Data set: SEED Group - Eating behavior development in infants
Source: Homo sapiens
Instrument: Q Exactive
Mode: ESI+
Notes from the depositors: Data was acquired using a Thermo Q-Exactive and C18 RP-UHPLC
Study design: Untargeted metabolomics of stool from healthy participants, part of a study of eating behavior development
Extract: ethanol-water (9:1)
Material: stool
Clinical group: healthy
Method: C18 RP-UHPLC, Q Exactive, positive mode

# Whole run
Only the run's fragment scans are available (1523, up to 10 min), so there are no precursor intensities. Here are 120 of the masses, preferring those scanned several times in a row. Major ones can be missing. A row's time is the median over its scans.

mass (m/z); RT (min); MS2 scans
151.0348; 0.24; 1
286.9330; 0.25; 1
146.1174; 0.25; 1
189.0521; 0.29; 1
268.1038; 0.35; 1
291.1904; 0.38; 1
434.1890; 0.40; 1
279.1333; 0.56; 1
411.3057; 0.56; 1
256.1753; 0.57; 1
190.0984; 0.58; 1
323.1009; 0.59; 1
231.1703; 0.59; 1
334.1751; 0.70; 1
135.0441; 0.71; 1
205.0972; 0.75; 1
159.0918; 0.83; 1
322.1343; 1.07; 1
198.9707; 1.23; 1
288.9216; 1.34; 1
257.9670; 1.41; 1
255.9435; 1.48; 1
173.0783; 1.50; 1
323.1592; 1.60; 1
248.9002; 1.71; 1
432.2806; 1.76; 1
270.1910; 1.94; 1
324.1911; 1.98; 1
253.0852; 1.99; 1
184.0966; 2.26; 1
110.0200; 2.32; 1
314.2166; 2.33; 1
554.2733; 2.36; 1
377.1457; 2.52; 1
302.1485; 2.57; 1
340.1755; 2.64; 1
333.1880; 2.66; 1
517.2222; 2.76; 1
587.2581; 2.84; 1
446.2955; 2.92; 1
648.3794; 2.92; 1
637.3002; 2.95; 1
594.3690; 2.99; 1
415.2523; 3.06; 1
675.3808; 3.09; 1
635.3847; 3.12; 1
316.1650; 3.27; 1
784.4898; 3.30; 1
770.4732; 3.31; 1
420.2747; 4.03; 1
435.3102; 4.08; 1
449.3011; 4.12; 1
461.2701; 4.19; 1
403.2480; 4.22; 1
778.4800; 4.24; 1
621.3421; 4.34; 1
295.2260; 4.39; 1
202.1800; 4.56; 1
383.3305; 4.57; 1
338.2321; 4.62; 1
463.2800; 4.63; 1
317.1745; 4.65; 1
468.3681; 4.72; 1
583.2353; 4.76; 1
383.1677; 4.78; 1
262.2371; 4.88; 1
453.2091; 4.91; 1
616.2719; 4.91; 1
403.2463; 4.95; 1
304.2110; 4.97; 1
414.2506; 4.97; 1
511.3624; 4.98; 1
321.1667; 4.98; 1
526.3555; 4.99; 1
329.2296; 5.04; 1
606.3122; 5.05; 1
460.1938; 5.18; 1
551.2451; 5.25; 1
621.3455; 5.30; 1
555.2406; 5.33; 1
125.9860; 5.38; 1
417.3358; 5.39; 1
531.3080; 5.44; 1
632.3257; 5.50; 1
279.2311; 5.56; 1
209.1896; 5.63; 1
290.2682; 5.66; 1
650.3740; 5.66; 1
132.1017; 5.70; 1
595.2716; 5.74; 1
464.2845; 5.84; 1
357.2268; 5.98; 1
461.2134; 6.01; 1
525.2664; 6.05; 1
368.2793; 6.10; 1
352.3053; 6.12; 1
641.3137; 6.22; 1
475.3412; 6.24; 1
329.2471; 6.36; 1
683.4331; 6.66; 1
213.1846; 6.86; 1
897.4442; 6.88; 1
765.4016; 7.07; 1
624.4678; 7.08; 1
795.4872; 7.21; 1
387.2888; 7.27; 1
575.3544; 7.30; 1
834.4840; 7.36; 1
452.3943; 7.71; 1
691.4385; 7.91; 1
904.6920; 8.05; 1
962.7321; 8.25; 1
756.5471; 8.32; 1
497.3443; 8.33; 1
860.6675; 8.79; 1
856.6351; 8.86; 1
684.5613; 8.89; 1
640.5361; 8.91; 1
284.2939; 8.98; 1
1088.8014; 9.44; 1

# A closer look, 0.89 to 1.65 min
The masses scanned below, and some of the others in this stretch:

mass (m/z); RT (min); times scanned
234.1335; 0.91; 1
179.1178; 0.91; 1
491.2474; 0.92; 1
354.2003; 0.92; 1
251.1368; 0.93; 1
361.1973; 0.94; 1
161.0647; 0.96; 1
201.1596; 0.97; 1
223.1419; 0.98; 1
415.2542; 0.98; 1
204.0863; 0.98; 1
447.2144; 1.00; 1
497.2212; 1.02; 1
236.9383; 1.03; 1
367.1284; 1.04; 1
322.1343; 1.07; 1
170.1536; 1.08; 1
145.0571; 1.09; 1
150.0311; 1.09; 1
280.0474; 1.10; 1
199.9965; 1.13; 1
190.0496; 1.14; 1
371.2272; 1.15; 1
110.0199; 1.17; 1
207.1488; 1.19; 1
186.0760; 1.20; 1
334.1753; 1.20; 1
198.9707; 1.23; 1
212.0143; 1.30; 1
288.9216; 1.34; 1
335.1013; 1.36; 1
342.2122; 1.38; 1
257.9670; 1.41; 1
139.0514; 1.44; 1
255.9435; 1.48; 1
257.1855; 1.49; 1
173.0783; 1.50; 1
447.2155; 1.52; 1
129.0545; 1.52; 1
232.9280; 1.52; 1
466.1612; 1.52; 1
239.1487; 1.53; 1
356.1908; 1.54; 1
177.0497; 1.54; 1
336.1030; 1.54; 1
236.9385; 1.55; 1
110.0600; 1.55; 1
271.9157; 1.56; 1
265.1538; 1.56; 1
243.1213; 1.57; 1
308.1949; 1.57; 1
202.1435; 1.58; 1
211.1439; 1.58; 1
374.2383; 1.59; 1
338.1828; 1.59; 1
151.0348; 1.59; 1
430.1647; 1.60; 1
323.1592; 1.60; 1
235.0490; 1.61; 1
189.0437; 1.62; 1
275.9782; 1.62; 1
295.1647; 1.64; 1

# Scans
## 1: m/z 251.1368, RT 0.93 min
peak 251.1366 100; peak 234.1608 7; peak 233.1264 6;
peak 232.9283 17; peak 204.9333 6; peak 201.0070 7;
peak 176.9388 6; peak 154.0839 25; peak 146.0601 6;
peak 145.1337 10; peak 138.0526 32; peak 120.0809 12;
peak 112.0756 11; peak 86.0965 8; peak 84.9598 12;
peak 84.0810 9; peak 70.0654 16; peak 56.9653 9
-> C11H20N2NaO3+; most likely C11H20N2O3 as [M+Na]+. No structure assigned. Another ion of the same compound would help confirm this. Estimated probability 0.90.
Annotated peaks:
70.0654 C4H8N+
84.0810 C5H10N+
86.0965 C5H12N+
112.0756 C6H10NO+
120.0809 C8H10N+
138.0526 C5H9NNaO2+
145.1337 C7H17N2O+
146.0601 C9H8NO+
154.0839 C6H13NNaO2+
233.1264 C11H18N2NaO2+
251.1366 precursor

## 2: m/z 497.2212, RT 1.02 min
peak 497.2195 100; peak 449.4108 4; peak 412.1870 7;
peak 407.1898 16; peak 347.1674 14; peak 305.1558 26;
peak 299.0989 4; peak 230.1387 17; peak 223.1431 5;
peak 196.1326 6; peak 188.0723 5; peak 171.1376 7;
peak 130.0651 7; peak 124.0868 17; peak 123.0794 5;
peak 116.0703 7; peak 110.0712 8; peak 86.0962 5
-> C20H34N4NaO9+; most likely C20H34N4O9 as [M+Na]+. No structure assigned. Another ion of the same compound would help confirm this. Estimated probability 0.81.
Annotated peaks:
86.0962 C5H12N+
110.0712 C5H8N3+
116.0703 C5H10NO2+
123.0794 C6H9N3+•
124.0868 C6H10N3+
130.0651 C9H8N+
171.1376 C10H19O2+
196.1326 C11H18NO2+
223.1431 C12H19N2O2+
230.1387 C11H20NO4+
299.0989 C11H15N4O6+
407.1898 C17H28N4NaO6+
497.2195 precursor

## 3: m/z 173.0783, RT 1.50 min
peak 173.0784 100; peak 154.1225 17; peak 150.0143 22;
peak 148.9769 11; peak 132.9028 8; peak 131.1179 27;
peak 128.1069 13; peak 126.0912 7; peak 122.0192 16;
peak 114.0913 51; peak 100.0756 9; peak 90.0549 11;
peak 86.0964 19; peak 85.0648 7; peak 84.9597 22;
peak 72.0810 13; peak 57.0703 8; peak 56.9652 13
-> By mass alone: 100.0756 C5H10NO+, 57.0703 C4H9+.

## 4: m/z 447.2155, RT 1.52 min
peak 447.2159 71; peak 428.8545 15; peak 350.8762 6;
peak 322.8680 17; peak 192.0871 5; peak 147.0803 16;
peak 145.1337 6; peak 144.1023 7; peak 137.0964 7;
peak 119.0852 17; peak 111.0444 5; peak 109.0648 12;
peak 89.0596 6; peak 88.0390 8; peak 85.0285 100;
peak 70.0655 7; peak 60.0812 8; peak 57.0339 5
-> By mass alone: 145.1337 C7H17N2O+, 144.1023 C7H14NO2+, 137.0964 C9H13O+, 119.0852 C9H11+, 111.0444 C6H7O2+, 109.0648 C7H9O+, 89.0596 C4H9O2+, 88.0390 C3H6NO2+, 85.0285 C4H5O2+, 70.0655 C4H8N+, 60.0812 C3H10N+, 57.0339 C3H5O+. Often a marker: 85.0285 (the acylcarnitine marker); isomers are possible. Candidate ion formulas, none certain: C20H35N2O7S+, score 0.28.

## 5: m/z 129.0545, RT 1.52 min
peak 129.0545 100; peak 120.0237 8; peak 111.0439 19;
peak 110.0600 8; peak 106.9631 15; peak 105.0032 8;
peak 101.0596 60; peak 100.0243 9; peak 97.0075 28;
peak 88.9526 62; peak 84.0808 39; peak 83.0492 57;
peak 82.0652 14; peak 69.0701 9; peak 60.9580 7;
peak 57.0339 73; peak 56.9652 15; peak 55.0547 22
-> Precursor loses H2O to 111.0439, CO to 101.0596, CH2O2 to 83.0492, C2H2O3 to 55.0547. By mass alone: 111.0439 C6H7O2+, 101.0596 C5H9O2+, 83.0492 C5H7O+, 69.0701 C5H9+, 57.0339 C3H5O+, 55.0547 C4H7+.

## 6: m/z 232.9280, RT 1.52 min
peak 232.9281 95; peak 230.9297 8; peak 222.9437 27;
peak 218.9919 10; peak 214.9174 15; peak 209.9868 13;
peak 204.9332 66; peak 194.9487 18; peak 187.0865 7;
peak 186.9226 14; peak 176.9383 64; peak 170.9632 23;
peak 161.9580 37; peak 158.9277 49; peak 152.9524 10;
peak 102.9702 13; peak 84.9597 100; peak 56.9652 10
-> Likely inorganic or metal-containing ion. Estimated probability 0.80.

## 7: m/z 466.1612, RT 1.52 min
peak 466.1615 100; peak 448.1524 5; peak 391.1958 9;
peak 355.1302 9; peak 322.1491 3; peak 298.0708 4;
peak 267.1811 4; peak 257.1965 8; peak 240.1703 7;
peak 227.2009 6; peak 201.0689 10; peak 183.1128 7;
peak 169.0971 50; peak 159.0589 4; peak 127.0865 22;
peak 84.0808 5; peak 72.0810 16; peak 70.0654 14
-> By mass alone: 169.0971 C8H13N2O2+, 127.0865 C6H11N2O+, 84.0808 C5H10N+, 72.0810 C4H10N+, 70.0654 C4H8N+. Often a marker: 70.0654 (proline immonium); isomers are possible. Candidate ion formulas, none certain: C19H29N3NaO7S+, score 0.35.

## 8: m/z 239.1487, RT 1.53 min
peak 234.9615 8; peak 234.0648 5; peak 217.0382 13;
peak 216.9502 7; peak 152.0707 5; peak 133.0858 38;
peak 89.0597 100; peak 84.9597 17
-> Likely pentaethylene glycol, OCCOCCOCCOCCOCCO (C10H22O6, [M+H]+). Estimated probability 0.84.
Ranked candidates for C10H22O6 [M+H]+:
pentaethylene glycol, OCCOCCOCCOCCOCCO, p=0.84
something else, p=0.16
Annotated peaks:
89.0597 C4H9O2+ (piece *CCOCCO)

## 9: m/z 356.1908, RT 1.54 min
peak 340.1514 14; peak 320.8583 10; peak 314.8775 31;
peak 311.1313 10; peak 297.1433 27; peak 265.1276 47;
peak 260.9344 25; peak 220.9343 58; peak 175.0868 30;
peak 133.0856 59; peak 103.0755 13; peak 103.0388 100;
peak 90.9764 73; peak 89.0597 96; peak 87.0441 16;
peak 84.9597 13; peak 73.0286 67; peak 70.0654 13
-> Tentatively CCOC(=O)COCCOCCOCCOCCOCC(=O)O (C14H26O9, [M+NH4]+). A better scan would help confirm this. Estimated probability 0.64.
Ranked candidates for C14H26O9 [M+NH4]+:
CCOC(=O)COCCOCCOCCOCCOCC(=O)O, p=0.64
something else, p=0.36
Annotated peaks:
73.0286 C3H5O2+
87.0441 C4H7O2+
89.0597 C4H9O2+
103.0388 C4H7O3+
103.0755 C5H11O2+
265.1276 C11H21O7+

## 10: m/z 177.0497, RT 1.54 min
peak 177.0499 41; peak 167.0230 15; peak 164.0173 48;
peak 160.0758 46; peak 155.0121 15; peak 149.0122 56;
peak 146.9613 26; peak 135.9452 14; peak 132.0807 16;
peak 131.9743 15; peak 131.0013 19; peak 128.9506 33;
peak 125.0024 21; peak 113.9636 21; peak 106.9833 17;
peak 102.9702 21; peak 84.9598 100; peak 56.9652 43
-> Unassigned.

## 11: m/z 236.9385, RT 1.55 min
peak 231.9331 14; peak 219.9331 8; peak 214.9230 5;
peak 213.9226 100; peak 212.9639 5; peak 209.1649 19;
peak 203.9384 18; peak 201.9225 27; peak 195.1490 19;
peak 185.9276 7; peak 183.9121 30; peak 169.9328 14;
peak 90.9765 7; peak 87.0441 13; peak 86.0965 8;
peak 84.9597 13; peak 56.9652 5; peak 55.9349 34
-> Likely inorganic or metal-containing ion. Estimated probability 0.80.

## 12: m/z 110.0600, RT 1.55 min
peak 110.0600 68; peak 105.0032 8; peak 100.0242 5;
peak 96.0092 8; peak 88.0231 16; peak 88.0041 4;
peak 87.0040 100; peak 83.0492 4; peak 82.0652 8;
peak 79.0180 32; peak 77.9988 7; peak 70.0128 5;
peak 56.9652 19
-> Ion formula C6H8NO+; adduct and structure open. Possibly formed in the source. Much of the strong signal is not assigned to this ion.

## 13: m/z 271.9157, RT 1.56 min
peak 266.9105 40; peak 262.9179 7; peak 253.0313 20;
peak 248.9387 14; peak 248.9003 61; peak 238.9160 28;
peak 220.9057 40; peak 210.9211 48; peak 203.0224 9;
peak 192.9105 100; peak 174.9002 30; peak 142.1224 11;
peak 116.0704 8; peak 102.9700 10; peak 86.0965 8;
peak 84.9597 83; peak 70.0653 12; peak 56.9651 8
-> Likely inorganic or metal-containing ion. Estimated probability 0.80.

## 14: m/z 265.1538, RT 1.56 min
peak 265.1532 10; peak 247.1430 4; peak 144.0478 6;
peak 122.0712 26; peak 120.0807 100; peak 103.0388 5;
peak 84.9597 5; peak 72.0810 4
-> Likely Phenylalanylvaline, CC(C)C(NC(=O)C(N)Cc1ccccc1)C(=O)O or a close isomer (C14H20N2O3, [M+H]+). Estimated probability 0.87.
Annotated peaks:
72.0810 C4H10N+
103.0388 C4H7O3+
120.0807 C8H10N+
247.1430 C14H19N2O2+
265.1532 precursor

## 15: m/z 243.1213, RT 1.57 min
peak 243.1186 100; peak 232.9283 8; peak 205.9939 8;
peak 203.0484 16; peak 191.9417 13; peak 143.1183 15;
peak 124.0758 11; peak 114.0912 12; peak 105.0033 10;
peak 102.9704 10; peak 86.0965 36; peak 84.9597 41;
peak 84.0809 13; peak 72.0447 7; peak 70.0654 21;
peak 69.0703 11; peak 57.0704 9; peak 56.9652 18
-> By mass alone: 124.0758 C7H10NO+, 114.0912 C6H12NO+, 86.0965 C5H12N+, 84.0809 C5H10N+, 72.0447 C3H6NO+, 70.0654 C4H8N+, 69.0703 C5H9+, 57.0704 C4H9+. Often a marker: 86.0965 (leucine or isoleucine immonium), 84.0809 (lysine or pipecolate immonium), 70.0654 (proline immonium); isomers are possible.

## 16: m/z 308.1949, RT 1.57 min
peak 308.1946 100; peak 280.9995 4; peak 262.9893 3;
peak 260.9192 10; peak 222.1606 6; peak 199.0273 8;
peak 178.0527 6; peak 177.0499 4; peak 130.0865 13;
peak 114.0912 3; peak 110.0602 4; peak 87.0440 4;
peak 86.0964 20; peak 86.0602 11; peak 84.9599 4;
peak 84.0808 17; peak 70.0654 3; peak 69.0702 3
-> Tentative composition C14H27N3NaO3+. Another ion of the same compound would help confirm this. Estimated probability 0.71.
Annotated peaks:
69.0702 C5H9+
70.0654 C4H8N+
84.0808 C5H10N+
86.0602 C4H8NO+
86.0964 C5H12N+
87.0440 C4H7O2+
110.0602 C6H8NO+
114.0912 C6H12NO+
130.0865 C6H12NO2+
222.1606 C12H20N3O+
308.1946 precursor

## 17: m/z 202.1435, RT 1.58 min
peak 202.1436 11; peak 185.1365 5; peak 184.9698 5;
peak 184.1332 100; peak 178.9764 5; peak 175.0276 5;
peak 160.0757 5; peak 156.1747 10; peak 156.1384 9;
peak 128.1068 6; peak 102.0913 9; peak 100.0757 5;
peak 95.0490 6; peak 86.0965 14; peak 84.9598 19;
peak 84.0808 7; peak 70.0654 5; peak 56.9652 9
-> Tentative composition C10H20NO3+. Estimated probability 0.88.
Annotated peaks:
70.0654 C4H8N+
84.0808 C5H10N+
86.0965 C5H12N+
95.0490 C6H7O+
100.0757 C5H10NO+
102.0913 C5H12NO+
128.1068 C7H14NO+
156.1384 C9H18NO+
184.1332 C10H18NO2+
202.1436 precursor

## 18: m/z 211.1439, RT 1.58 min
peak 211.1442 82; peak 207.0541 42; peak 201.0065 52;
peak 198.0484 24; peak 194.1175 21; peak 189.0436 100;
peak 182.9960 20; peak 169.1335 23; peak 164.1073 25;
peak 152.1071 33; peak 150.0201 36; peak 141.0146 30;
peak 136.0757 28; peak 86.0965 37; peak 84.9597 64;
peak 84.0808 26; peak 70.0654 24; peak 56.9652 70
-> C11H19N2O2+; most likely C11H15NO2 as [M+NH4]+. No structure assigned. Much of the strong signal is not assigned to this ion.

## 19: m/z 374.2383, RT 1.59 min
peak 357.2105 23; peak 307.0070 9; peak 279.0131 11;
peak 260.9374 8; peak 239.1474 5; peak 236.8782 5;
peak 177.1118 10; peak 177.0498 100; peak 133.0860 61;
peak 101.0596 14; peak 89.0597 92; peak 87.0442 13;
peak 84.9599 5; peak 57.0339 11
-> C15H36NO9+; most likely C15H32O9 as [M+NH4]+. No structure assigned. A better scan would help confirm this. Estimated probability 0.90.
Ranked candidates for C15H32O9 [M+NH4]+:
1,3-bis[2-[2-(2-hydroxyethoxy)ethoxy]ethoxy]propan-2-ol, OCCOCCOCCOCC(O)COCCOCCOCCO, p=0.29
OCCOCCOCC(COCCOCCO)OCCOCCO, p=0.06
OCCOCCOCCOCCOCCOCCOCC(O)CO, p=0.04
something else, p=0.61
Annotated peaks:
57.0339 C3H5O+
87.0442 C4H7O2+
89.0597 C4H9O2+
101.0596 C5H9O2+
177.1118 C8H17O4+
357.2105 C15H33O9+

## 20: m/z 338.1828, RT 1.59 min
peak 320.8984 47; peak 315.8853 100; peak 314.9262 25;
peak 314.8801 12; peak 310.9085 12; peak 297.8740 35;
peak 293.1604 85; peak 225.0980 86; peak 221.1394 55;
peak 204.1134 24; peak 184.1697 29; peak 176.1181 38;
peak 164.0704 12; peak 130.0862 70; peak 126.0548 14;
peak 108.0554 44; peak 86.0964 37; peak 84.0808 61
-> Precursor loses CH3NO to 293.1604. By mass alone: 130.0862 C6H12NO2+, 126.0548 C6H8NO2+, 108.0554 C5H6N3+, 86.0964 C5H12N+, 84.0808 C5H10N+. Often a marker: 86.0964 (leucine or isoleucine immonium), 84.0808 (lysine or pipecolate immonium); isomers are possible.

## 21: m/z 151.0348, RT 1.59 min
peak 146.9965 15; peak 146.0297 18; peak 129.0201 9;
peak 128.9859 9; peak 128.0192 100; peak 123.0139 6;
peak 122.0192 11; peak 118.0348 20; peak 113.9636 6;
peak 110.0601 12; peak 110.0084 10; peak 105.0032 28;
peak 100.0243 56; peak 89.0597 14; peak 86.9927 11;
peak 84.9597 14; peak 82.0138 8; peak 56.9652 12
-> Reads as magnesium adduct ion (MgC5H7N2O2+). A better scan would help confirm this. Estimated probability 0.77.

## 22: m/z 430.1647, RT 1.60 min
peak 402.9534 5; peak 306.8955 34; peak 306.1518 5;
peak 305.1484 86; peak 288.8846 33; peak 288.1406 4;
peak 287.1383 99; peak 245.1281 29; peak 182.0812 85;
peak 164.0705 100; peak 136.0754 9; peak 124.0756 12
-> By mass alone: 136.0754 C8H10NO+, 124.0756 C7H10NO+.

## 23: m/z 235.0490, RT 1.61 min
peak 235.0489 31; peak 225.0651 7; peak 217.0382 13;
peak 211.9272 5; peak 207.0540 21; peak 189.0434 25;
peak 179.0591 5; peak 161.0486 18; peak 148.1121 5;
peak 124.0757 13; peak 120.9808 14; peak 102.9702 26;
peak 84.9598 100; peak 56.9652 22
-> Reads as calcium adduct ion (CaC7H15O6+). Estimated probability 0.77.

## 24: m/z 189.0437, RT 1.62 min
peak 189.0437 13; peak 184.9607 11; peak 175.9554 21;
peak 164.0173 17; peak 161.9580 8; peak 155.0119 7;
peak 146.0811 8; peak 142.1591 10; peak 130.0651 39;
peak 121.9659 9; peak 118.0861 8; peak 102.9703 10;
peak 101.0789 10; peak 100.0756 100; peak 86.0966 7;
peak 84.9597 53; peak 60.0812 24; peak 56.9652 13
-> Reads as calcium adduct ion (CaC6H13O4+). Estimated probability 0.57.

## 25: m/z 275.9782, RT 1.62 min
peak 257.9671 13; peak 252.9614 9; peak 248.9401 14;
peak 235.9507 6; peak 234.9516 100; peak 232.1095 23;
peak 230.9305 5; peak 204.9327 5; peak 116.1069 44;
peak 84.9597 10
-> Likely inorganic or metal-containing ion. Estimated probability 0.80.

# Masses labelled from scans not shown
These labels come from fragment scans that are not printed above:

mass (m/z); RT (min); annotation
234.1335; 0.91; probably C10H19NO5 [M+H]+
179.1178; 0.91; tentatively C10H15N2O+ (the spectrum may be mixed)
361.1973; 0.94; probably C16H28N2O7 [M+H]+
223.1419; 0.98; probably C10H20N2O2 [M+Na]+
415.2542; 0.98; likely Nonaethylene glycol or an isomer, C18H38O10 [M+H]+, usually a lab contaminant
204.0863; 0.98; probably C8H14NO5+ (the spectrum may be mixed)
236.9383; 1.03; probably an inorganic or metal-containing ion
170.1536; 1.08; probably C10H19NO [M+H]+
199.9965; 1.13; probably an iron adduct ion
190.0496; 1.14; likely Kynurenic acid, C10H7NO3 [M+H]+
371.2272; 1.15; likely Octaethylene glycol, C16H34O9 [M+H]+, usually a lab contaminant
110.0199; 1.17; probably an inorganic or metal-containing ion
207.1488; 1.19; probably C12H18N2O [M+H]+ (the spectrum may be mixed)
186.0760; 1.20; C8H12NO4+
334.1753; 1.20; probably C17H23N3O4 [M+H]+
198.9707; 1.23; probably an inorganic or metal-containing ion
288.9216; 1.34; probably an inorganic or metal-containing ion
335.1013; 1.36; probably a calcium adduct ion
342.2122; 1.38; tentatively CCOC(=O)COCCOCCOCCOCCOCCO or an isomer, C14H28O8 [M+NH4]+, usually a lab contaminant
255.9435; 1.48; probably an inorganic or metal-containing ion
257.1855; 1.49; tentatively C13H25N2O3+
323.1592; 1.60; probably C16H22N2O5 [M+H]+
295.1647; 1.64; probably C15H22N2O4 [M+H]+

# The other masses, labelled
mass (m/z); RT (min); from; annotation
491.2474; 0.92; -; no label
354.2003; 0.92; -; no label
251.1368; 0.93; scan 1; probably C11H20N2O3 [M+Na]+
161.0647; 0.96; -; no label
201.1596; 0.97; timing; probably [M+H]+ of the molecule that gives 223.1419 (C10H20N2O2)
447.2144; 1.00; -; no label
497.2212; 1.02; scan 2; probably C20H34N4O9 [M+Na]+
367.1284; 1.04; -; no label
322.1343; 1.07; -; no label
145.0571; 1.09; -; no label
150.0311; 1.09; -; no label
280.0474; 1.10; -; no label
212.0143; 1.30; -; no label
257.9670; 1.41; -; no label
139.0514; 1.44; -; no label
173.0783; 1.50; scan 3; no label
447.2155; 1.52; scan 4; no label
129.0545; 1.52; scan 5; no label
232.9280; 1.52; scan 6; probably an inorganic or metal-containing ion
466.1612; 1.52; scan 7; no label
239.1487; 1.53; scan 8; likely pentaethylene glycol, C10H22O6 [M+H]+, usually a lab contaminant
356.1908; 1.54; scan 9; tentatively CCOC(=O)COCCOCCOCCOCCOCC(=O)O, C14H26O9 [M+NH4]+, usually a lab contaminant
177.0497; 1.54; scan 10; no label
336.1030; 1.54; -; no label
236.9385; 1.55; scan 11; probably an inorganic or metal-containing ion
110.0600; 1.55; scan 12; probably C6H8NO+ (the spectrum may be mixed)
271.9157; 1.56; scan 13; probably an inorganic or metal-containing ion
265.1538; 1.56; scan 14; likely Phenylalanylvaline or an isomer, C14H20N2O3 [M+H]+
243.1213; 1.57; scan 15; no label
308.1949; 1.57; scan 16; tentatively C14H27N3NaO3+
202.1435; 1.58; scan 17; tentatively C10H20NO3+
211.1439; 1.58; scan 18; probably C11H15NO2 [M+NH4]+ (the spectrum may be mixed)
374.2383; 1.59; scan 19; probably C15H32O9 [M+NH4]+
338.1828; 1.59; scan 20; no label
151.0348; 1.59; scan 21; probably a magnesium adduct ion
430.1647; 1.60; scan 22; no label
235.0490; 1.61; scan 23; probably a calcium adduct ion
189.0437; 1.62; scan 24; probably a calcium adduct ion
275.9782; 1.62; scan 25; probably an inorganic or metal-containing ion

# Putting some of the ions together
- At 0.98 min, 2 masses probably come from one molecule, C10H20N2O2: 223.1419 [M+Na]+ and 201.1596 [M+H]+.